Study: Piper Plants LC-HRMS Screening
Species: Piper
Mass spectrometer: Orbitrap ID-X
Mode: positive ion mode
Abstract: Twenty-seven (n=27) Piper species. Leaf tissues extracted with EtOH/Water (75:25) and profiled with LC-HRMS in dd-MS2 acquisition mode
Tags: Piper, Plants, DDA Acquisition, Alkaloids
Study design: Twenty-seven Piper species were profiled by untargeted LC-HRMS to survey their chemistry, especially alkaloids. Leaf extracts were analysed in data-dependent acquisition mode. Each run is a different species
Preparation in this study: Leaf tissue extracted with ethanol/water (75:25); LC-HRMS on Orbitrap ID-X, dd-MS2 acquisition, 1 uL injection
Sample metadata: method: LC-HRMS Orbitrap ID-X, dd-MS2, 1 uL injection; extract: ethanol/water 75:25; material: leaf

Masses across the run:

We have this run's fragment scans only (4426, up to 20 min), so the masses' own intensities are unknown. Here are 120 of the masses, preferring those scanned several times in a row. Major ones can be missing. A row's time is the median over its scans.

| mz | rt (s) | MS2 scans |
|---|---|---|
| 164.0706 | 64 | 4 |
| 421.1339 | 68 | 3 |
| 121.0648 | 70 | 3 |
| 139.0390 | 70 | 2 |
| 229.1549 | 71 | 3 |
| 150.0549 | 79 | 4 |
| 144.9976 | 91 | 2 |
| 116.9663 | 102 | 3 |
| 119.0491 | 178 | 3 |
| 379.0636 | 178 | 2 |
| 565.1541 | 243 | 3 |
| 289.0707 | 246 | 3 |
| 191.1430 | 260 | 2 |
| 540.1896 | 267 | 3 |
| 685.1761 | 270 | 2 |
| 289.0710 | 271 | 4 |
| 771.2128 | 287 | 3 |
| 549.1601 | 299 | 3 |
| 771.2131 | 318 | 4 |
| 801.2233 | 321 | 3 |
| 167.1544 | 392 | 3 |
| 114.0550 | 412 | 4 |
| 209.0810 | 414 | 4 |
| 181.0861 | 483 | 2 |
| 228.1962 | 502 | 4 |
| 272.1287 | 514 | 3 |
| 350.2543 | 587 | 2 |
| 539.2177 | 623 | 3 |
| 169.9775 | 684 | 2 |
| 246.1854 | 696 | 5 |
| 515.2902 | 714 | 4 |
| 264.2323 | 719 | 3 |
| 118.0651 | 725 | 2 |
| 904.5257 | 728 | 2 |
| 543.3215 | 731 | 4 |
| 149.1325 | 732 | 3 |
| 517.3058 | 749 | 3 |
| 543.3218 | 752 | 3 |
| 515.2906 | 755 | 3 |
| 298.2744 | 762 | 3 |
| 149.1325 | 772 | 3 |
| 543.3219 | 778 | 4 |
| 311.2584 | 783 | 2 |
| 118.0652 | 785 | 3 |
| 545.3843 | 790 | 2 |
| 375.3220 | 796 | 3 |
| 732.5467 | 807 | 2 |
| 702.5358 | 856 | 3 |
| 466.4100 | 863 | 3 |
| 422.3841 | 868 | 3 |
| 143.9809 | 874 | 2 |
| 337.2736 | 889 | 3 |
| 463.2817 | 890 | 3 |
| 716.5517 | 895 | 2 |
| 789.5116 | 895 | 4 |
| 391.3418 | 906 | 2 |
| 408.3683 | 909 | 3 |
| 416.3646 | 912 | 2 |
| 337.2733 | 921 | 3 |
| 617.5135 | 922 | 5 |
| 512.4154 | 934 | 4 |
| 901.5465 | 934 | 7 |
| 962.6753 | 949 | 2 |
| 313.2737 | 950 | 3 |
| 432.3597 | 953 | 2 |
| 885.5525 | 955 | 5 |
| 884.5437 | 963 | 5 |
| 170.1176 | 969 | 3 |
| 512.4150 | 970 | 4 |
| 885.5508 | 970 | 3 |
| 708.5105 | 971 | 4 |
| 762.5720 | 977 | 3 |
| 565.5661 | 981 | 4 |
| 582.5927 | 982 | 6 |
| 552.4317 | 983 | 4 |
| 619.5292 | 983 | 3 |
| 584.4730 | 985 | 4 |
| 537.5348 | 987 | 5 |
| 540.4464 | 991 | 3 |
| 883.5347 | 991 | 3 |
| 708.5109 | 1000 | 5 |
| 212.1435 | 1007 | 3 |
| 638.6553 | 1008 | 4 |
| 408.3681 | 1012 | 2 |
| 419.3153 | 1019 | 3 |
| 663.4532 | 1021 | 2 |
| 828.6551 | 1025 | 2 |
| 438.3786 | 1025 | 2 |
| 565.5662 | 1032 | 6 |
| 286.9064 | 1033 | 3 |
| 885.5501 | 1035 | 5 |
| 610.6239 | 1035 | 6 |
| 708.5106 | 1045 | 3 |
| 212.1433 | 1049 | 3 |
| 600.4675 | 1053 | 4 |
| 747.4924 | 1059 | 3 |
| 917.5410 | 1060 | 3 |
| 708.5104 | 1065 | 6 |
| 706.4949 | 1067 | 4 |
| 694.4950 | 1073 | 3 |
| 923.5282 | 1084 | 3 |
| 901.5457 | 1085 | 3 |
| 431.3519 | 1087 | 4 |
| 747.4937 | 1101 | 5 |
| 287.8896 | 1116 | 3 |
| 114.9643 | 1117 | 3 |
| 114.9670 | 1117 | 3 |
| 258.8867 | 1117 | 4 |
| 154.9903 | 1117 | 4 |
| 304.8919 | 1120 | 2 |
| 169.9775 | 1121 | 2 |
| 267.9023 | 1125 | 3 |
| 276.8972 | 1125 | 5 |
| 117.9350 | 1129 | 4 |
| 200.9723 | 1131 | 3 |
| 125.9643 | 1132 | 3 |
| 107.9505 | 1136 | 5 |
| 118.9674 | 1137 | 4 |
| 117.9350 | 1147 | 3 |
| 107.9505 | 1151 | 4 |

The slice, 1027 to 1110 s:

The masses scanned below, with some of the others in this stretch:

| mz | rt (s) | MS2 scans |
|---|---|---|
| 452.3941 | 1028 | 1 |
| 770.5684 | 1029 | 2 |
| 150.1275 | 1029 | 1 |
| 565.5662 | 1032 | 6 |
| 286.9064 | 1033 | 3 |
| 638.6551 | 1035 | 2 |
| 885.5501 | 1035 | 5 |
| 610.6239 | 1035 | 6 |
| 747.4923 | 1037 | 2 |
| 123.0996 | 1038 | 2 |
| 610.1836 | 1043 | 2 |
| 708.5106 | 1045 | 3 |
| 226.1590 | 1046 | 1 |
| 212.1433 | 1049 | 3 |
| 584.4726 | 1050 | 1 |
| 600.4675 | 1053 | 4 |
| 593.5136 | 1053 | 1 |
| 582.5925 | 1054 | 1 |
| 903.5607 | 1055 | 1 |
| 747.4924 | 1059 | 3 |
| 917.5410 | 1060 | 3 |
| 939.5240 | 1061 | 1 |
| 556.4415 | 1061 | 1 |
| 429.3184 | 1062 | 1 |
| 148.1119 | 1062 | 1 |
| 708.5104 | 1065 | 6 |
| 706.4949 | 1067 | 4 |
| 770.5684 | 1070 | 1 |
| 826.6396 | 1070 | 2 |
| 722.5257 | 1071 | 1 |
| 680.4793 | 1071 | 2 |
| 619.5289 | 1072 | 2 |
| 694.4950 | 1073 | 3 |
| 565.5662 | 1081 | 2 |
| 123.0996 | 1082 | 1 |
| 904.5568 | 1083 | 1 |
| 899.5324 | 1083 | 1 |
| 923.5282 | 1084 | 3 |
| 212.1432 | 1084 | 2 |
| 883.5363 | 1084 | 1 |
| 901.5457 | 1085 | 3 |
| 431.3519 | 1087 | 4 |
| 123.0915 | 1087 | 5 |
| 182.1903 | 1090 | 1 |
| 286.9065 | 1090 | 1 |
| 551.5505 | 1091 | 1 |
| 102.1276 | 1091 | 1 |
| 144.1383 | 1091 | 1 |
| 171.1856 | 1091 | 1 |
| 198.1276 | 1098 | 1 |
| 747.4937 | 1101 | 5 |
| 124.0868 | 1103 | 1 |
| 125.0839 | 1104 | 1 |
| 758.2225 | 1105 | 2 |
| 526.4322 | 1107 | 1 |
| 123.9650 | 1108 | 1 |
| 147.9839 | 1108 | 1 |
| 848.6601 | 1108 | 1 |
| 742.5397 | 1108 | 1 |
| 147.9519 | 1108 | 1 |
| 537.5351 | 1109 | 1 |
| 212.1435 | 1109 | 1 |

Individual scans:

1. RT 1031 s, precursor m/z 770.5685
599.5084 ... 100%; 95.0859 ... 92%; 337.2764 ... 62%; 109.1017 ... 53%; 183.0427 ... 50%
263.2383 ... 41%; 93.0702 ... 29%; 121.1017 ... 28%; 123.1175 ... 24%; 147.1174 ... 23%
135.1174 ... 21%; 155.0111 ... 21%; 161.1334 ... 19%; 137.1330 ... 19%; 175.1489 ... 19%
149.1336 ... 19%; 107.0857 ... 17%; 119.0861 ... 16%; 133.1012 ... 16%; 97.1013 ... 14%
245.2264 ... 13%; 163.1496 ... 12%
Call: Best ion formula, uncertain: C43H81NO8P+.
Assigned peaks:
  337.2764: C24H35N+•
  245.2264: C18H29+
  147.1174: C11H15+
  137.1330: C10H17+
  135.1174: C10H15+
  133.1012: C10H13+
  123.1175: C9H15+
  121.1017: C9H13+
  119.0861: C9H11+
  109.1017: C8H13+
  107.0857: C8H11+
  97.1013: C7H13+
  95.0859: C7H11+
  93.0702: C7H9+

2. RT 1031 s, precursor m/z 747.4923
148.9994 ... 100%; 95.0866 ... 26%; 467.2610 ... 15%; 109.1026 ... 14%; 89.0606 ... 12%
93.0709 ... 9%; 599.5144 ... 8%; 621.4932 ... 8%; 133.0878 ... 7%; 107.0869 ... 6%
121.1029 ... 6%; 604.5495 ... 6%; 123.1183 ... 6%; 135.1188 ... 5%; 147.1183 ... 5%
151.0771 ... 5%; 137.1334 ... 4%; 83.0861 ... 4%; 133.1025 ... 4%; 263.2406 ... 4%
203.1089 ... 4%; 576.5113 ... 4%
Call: The ion is C41H73NaO8P+. Another ion of the same compound would help confirm this.
Assigned peaks:
  83.0861: C6H11+

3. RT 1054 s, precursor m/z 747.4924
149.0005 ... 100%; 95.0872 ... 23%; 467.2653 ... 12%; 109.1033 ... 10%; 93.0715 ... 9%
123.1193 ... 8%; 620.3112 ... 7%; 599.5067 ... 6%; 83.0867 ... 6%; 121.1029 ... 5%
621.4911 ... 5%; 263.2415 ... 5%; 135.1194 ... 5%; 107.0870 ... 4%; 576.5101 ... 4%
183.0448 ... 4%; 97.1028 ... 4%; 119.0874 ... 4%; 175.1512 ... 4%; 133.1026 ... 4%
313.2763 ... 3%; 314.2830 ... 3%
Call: The ion is C41H73NaO8P+. Another ion of the same compound would help confirm this.

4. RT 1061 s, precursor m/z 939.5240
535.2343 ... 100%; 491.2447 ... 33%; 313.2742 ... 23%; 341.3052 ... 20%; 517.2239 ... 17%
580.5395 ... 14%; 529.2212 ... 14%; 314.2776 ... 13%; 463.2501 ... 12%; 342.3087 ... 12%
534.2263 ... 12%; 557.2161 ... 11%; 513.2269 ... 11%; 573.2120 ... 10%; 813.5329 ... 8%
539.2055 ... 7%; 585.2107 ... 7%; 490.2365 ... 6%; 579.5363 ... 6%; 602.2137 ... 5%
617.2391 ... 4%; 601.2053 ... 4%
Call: Best ion formula, uncertain: C55H72N4NaO8+. Class: Tetrapyrroles and derivatives. Another ion of the same compound would help confirm this.
Assigned peaks:
  617.2391: C36H33N4O6+
  602.2137: C35H33NNaO7+
  573.2120: C34H29N4O5+
  534.2263: C34H32NO5+
  490.2365: C33H32NO3+
  463.2501: C32H33NO2+•
  341.3052: C21H41O3+
  313.2742: C19H37O3+

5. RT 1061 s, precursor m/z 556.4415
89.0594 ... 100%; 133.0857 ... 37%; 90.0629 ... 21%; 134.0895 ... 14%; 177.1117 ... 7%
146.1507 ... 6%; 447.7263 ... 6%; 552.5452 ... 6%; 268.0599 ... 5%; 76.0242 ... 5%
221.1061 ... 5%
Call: Tentatively Octaethylene glycol monododecyl ether, CCCCCCCCCCCCOCCOCCOCCOCCOCCOCCOCCOCCO or a related isomer (C28H58O9, [M+NH4]+). Class: Organooxygen compounds.
Ranked candidates for C28H58O9 [M+NH4]+:
  Octaethylene glycol monododecyl ether, CCCCCCCCCCCCOCCOCCOCCOCCOCCOCCOCCOCCO: 0.41
  not listed: 0.59
Assigned peaks:
  177.1117: C8H17O4+
  133.0857: C6H13O3+
  89.0594: C4H9O2+

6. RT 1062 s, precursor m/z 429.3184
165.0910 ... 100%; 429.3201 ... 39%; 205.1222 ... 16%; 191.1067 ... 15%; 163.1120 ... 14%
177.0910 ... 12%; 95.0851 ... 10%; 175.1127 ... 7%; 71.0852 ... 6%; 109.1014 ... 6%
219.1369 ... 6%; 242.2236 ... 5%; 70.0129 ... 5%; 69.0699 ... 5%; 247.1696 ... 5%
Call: Small ions: 165.0910 C10H13O2+, 163.1120 C11H15O+, 109.1014 C8H13+, 95.0851 C7H11+, 71.0852 C5H11+. Ranked ion formulas (unconfirmed): C22H46NaO6+ 0.24.

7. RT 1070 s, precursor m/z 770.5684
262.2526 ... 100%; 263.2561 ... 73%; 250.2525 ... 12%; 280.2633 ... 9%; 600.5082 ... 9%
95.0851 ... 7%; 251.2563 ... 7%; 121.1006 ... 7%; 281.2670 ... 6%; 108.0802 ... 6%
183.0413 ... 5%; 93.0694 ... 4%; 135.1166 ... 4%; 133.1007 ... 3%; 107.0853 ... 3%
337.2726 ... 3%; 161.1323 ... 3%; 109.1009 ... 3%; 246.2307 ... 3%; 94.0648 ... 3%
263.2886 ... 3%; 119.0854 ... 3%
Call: Best ion formula, uncertain: C43H81NO8P+.
Assigned peaks:
  280.2633: C18H34NO+
  262.2526: C18H32N+
  250.2525: C17H32N+
  183.0413: C5H12O5P+
  135.1166: C10H15+
  121.1006: C9H13+
  95.0851: C7H11+
  93.0694: C7H9+

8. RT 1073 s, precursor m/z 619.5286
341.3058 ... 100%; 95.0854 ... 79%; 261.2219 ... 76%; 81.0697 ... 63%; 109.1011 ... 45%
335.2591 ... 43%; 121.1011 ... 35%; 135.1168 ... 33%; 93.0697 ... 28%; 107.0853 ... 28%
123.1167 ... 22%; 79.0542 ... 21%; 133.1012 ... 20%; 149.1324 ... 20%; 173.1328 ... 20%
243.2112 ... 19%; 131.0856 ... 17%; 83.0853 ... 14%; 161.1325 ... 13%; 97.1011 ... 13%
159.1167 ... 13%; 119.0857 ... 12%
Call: The ion is C39H71O5+. Class: Glycerolipids.
Assigned peaks:
  243.2112: C18H27+
  173.1328: C13H17+
  161.1325: C12H17+
  159.1167: C12H15+
  149.1324: C11H17+
  135.1168: C10H15+
  133.1012: C10H13+
  131.0856: C10H11+
  123.1167: C9H15+
  121.1011: C9H13+
  119.0857: C9H11+
  109.1011: C8H13+
  107.0853: C8H11+
  97.1011: C7H13+
  95.0854: C7H11+
  93.0697: C7H9+
  83.0853: C6H11+
  81.0697: C6H9+
  79.0542: C6H7+

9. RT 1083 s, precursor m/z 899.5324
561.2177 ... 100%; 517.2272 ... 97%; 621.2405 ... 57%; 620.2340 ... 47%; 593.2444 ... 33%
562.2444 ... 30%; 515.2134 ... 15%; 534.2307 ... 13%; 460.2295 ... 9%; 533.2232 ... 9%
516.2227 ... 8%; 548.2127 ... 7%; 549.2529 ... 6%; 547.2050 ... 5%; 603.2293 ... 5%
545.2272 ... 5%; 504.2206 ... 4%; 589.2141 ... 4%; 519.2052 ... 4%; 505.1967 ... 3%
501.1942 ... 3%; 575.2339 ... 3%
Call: Best ion formula, uncertain: C55H71N4O7+. Another ion of the same compound would help confirm this.

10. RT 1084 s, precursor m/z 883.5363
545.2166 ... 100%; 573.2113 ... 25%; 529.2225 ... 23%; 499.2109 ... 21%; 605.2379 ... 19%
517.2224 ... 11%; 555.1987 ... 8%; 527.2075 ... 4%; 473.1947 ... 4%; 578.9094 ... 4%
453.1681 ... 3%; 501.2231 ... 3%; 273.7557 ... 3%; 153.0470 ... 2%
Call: Tentatively C=CC1=C(C=O)c2cc3[nH]c(cc4nc(c5c6[nH]c(cc1n2)c(C)c6C(=O)C5C(=O)OC)C(CCC(=O)OCC=C(C)CCCC(C)CCCC(C)CCCC(C)C)C4C)c(C)c3C=C or a related isomer (C55H70N4O6, [M+H]+). Class: Tetrapyrroles and derivatives.
Assigned peaks:
  605.2379: C35H33N4O6+
  573.2113: C34H29N4O5+
  545.2166: C33H29N4O4+
  529.2225: C33H29N4O3+
  527.2075: C33H27N4O3+
  517.2224: C32H29N4O3+

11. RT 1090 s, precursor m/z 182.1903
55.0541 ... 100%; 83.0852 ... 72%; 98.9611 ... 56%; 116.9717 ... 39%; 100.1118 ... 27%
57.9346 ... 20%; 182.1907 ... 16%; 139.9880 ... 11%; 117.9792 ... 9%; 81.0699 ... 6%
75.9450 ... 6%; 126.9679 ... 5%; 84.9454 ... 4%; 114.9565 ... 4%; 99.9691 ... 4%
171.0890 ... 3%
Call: The ion is C12H24N+. Class: Organonitrogen compounds.
Assigned peaks:
  182.1907: C12H24N+ (precursor)
  100.1118: C6H14N+ (loss of C6H10)
  83.0852: C6H11+ (loss of C6H13N)
  81.0699: C6H9+
  55.0541: C4H7+

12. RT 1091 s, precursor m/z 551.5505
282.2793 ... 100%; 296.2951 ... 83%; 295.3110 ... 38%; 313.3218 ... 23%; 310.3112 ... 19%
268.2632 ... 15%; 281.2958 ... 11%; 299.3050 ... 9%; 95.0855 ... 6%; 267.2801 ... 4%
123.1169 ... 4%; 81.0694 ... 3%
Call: Tentatively N-[2-(hexadecanoylamino)ethyl]heptadecanamide, CCCCCCCCCCCCCCCCC(=O)NCCNC(=O)CCCCCCCCCCCCCCC or a related isomer (C35H70N2O2, [M+H]+). Class: Fatty Acyls.
Assigned peaks:
  313.3218: C19H41N2O+
  299.3050: C18H39N2O+
  296.2951: C19H38NO+
  295.3110: C19H39N2+
  282.2793: C18H36NO+
  268.2632: C17H34NO+
  123.1169: C9H15+
  95.0855: C7H11+

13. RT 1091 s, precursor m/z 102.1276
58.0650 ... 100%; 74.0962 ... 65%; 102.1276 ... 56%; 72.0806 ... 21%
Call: [M+H]+ of C6H15N, probably Triethylamine, CCN(CC)CC. Class: Organonitrogen compounds.
Ranked candidates for C6H15N [M+H]+:
  Triethylamine, CCN(CC)CC: 0.77
  not listed: 0.23
Assigned peaks:
  102.1276: C6H16N+ (precursor)
  74.0962: C4H12N+ (loss of C2H4)
  72.0806: C4H10N+ (loss of C2H6)
  58.0650: C3H8N+ (loss of C3H8)

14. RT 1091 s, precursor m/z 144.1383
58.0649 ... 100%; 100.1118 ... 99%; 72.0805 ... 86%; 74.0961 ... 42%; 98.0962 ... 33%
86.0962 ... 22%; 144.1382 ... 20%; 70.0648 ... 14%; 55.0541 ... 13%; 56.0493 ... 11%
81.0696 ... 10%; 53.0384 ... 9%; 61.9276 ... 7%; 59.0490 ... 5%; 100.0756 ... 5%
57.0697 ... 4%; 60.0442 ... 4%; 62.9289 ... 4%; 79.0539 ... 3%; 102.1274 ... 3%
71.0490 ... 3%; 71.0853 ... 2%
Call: C8H18NO+; most likely C8H17NO as [M+H]+. No structure assigned.
Ranked candidates for C8H17NO [M+H]+:
  3-(diethylamino)butan-2-one, CCN(CC)C(C)C(C)=O: 0.26
  not listed: 0.74
Assigned peaks:
  144.1382: C8H18NO+ (precursor)
  100.1118: C6H14N+ (loss of C2H4O)
  100.0756: C5H10NO+ (loss of C3H8)
  98.0962: C6H12N+ (loss of C2H6O)
  86.0962: C5H12N+ (loss of C3H6O)
  81.0696: C6H9+
  74.0961: C4H12N+ (loss of C4H6O)
  72.0805: C4H10N+ (loss of C4H8O)
  70.0648: C4H8N+ (loss of C4H10O)
  59.0490: C3H7O+ (loss of C5H11N)
  58.0649: C3H8N+ (loss of C5H10O)
  57.0697: C4H9+ (loss of C4H9NO)
  56.0493: C3H6N+ (loss of C5H12O)
  55.0541: C4H7+ (loss of C4H11NO)
  53.0384: C4H5+

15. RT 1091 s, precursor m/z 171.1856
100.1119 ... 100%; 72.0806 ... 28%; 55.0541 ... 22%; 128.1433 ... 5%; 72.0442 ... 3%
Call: The ion is C10H23N2+.
Assigned peaks:
  128.1433: C8H18N+ (loss of C2H5N)
  100.1119: C6H14N+ (loss of C4H9N)
  72.0806: C4H10N+ (loss of C6H13N)
  55.0541: C4H7+

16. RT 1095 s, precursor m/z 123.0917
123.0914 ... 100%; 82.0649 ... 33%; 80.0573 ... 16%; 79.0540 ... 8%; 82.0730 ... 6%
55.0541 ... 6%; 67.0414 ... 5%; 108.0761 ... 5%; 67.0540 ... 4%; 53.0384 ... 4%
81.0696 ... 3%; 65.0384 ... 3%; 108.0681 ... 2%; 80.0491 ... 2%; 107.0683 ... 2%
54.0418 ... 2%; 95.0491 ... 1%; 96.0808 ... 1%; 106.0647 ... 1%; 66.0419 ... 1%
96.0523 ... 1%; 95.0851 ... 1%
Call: Small ions: 82.0649 C5H8N+, 81.0696 C6H9+, 80.0491 C5H6N+, 79.0540 C6H7+, 67.0540 C5H7+, 65.0384 C5H5+, 55.0541 C4H7+, 53.0384 C4H5+.

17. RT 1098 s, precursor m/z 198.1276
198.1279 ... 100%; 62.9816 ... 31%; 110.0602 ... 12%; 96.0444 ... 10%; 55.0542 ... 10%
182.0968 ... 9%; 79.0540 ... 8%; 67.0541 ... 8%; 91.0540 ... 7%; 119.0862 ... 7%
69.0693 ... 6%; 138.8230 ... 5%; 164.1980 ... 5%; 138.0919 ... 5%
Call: Best ion formula, uncertain: C14H16N+. This spectrum alone may not be enough to confirm it.

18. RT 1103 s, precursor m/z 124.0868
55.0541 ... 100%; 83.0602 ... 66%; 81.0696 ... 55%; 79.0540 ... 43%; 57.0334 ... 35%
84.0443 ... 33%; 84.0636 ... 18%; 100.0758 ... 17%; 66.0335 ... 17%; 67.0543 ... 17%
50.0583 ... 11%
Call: The ion is C6H10N3+.

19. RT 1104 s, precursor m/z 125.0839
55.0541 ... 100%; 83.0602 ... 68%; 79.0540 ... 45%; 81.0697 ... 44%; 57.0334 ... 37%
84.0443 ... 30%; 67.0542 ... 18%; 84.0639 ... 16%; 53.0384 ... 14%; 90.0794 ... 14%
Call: Small ions: 84.0443 C4H6NO+, 83.0602 C4H7N2+, 81.0697 C6H9+, 79.0540 C6H7+, 67.0542 C5H7+, 57.0334 C3H5O+, 55.0541 C4H7+, 53.0384 C4H5+.

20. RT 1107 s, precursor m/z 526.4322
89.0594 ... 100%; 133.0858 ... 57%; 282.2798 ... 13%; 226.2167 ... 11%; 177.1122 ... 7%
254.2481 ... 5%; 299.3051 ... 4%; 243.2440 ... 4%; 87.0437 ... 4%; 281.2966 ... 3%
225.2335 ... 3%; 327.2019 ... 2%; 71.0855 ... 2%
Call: C27H60NO8+; most likely C27H56O8 as [M+NH4]+. No structure assigned. Class: Organooxygen compounds.
Ranked candidates for C27H56O8 [M+NH4]+:
  CCCCCCCCCCCCCOCCOCCOCCOCCOCCOCCOCCO: 0.19
  CCCCCCCCCCCC(C)OCCOCCOCCOCCOCCOCCOCCO (in silico): 0.10
  not listed: 0.71
Assigned peaks:
  254.2481: C16H32NO+
  226.2167: C14H28NO+

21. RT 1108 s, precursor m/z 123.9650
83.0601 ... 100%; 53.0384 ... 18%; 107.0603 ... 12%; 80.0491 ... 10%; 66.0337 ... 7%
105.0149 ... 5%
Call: No confident match or formula.

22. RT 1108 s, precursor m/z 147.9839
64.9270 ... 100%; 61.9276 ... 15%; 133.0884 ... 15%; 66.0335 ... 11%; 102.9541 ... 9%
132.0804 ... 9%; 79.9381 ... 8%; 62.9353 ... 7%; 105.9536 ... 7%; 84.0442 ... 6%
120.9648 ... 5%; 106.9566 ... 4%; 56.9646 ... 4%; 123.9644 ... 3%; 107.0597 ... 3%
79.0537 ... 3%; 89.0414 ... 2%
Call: Reads as inorganic or metal-containing ion.

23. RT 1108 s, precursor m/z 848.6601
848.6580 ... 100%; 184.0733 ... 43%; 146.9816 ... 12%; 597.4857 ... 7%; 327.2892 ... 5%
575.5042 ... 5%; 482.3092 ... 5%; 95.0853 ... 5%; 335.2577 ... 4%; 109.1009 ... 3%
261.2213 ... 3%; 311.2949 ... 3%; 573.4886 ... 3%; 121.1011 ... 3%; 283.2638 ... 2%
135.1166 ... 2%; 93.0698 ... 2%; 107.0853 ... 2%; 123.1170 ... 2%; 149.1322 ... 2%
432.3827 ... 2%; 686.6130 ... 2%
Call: Small ions: 135.1166 C10H15+, 121.1011 C9H13+, 109.1009 C8H13+, 95.0853 C7H11+.

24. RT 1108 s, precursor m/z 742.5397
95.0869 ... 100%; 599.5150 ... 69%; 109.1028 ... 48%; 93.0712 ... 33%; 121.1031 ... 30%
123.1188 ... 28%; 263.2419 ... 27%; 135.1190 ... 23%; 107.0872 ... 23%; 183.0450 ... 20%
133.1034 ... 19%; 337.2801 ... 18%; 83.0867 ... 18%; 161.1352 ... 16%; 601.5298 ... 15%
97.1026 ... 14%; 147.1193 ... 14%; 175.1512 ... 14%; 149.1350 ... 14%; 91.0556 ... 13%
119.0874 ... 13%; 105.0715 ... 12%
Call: The ion is C41H77NO8P+.

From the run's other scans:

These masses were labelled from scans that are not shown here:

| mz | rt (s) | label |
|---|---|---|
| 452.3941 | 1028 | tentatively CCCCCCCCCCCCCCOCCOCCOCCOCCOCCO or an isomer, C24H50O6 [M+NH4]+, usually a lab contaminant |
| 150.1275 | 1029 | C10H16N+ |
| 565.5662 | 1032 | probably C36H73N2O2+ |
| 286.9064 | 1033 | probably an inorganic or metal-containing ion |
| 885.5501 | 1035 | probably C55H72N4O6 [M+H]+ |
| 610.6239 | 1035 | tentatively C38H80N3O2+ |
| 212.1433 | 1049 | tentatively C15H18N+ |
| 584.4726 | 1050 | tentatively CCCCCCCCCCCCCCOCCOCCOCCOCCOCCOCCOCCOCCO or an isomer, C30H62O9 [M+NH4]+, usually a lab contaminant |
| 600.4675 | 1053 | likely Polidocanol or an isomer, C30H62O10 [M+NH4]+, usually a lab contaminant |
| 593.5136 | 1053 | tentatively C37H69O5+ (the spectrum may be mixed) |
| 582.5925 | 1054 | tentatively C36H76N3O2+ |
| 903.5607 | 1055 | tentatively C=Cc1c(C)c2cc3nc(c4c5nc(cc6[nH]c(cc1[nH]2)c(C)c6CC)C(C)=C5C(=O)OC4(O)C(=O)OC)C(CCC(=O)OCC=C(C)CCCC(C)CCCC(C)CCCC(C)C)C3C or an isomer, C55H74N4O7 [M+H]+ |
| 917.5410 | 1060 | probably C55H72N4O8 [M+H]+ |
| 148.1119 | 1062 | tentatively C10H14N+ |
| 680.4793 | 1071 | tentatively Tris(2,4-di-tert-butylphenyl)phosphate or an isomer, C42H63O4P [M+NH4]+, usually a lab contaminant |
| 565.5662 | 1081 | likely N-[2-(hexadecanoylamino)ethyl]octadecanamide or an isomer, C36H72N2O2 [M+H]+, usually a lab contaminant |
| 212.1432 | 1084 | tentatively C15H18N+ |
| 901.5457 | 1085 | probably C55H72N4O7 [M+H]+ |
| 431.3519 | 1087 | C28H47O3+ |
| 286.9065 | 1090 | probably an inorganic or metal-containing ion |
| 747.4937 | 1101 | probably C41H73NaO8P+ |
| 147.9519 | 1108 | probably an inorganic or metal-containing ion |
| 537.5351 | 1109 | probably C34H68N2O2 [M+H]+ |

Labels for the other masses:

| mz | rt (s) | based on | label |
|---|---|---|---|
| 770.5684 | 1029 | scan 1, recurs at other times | tentatively C43H81NO8P+ (perhaps background, or a peak's tail) |
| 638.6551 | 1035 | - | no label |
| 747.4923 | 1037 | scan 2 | probably C41H73NaO8P+ |
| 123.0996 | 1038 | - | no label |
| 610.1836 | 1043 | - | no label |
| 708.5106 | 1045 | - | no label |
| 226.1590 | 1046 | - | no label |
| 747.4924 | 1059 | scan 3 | probably C41H73NaO8P+ |
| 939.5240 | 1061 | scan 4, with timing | probably [M+Na]+ of the molecule that gives 917.5410 (C55H72N4O8) |
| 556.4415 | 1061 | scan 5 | tentatively Octaethylene glycol monododecyl ether or an isomer, C28H58O9 [M+NH4]+, usually a lab contaminant |
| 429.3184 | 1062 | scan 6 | no label |
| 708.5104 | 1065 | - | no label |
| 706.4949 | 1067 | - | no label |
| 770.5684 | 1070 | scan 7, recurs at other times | tentatively C43H81NO8P+ (perhaps background, or a peak's tail) |
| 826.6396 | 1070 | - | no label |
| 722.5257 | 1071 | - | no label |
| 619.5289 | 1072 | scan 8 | C39H71O5+ |
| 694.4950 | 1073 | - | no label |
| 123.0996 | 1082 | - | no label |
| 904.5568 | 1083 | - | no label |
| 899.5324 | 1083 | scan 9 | tentatively C55H71N4O7+ |
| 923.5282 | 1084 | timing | probably [M+Na]+ of the molecule that gives 901.5457 (C55H72N4O7) |
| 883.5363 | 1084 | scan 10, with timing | tentatively C=CC1=C(C=O)c2cc3[nH]c(cc4nc(c5c6[nH]c(cc1n2)c(C)c6C(=O)C5C(=O)OC)C(CCC(=O)OCC=C(C)CCCC(C)CCCC(C)CCCC(C)C)C4C)c(C)c3C=C or an isomer, C55H70N4O6 [M+H]+, though it may just be [M+H-H2O]+ of the molecule that gives 901.5457 (C55H72N4O7) |
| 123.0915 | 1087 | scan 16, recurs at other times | no label (perhaps background, or a peak's tail) |
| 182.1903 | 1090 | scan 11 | C12H24N+ |
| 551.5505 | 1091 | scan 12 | tentatively N-[2-(hexadecanoylamino)ethyl]heptadecanamide or an isomer, C35H70N2O2 [M+H]+, usually a lab contaminant |
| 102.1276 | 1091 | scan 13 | likely Triethylamine, C6H15N [M+H]+, usually a lab contaminant |
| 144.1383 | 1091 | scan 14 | probably C8H17NO [M+H]+ |
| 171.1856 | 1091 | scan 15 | C10H23N2+ |
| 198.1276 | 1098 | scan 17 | tentatively C14H16N+ |
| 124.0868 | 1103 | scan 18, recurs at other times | probably C6H10N3+ (perhaps background, or a peak's tail) |
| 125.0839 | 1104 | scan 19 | no label |
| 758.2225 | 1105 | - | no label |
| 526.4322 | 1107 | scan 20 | probably C27H56O8 [M+NH4]+ |
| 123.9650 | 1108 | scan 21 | no label |
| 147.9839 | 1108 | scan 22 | probably an inorganic or metal-containing ion |
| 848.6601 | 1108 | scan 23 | no label |
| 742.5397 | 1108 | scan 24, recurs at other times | probably C41H77NO8P+ (perhaps background, or a peak's tail) |
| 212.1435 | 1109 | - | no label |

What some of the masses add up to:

- At 1060 s, 2 masses probably come from one molecule, C55H72N4O8: 917.5410 [M+H]+ and 939.5240 [M+Na]+.
- At 1085 s, 2 masses probably come from one molecule, C55H72N4O7: 901.5457 [M+H]+ and 923.5282 [M+Na]+.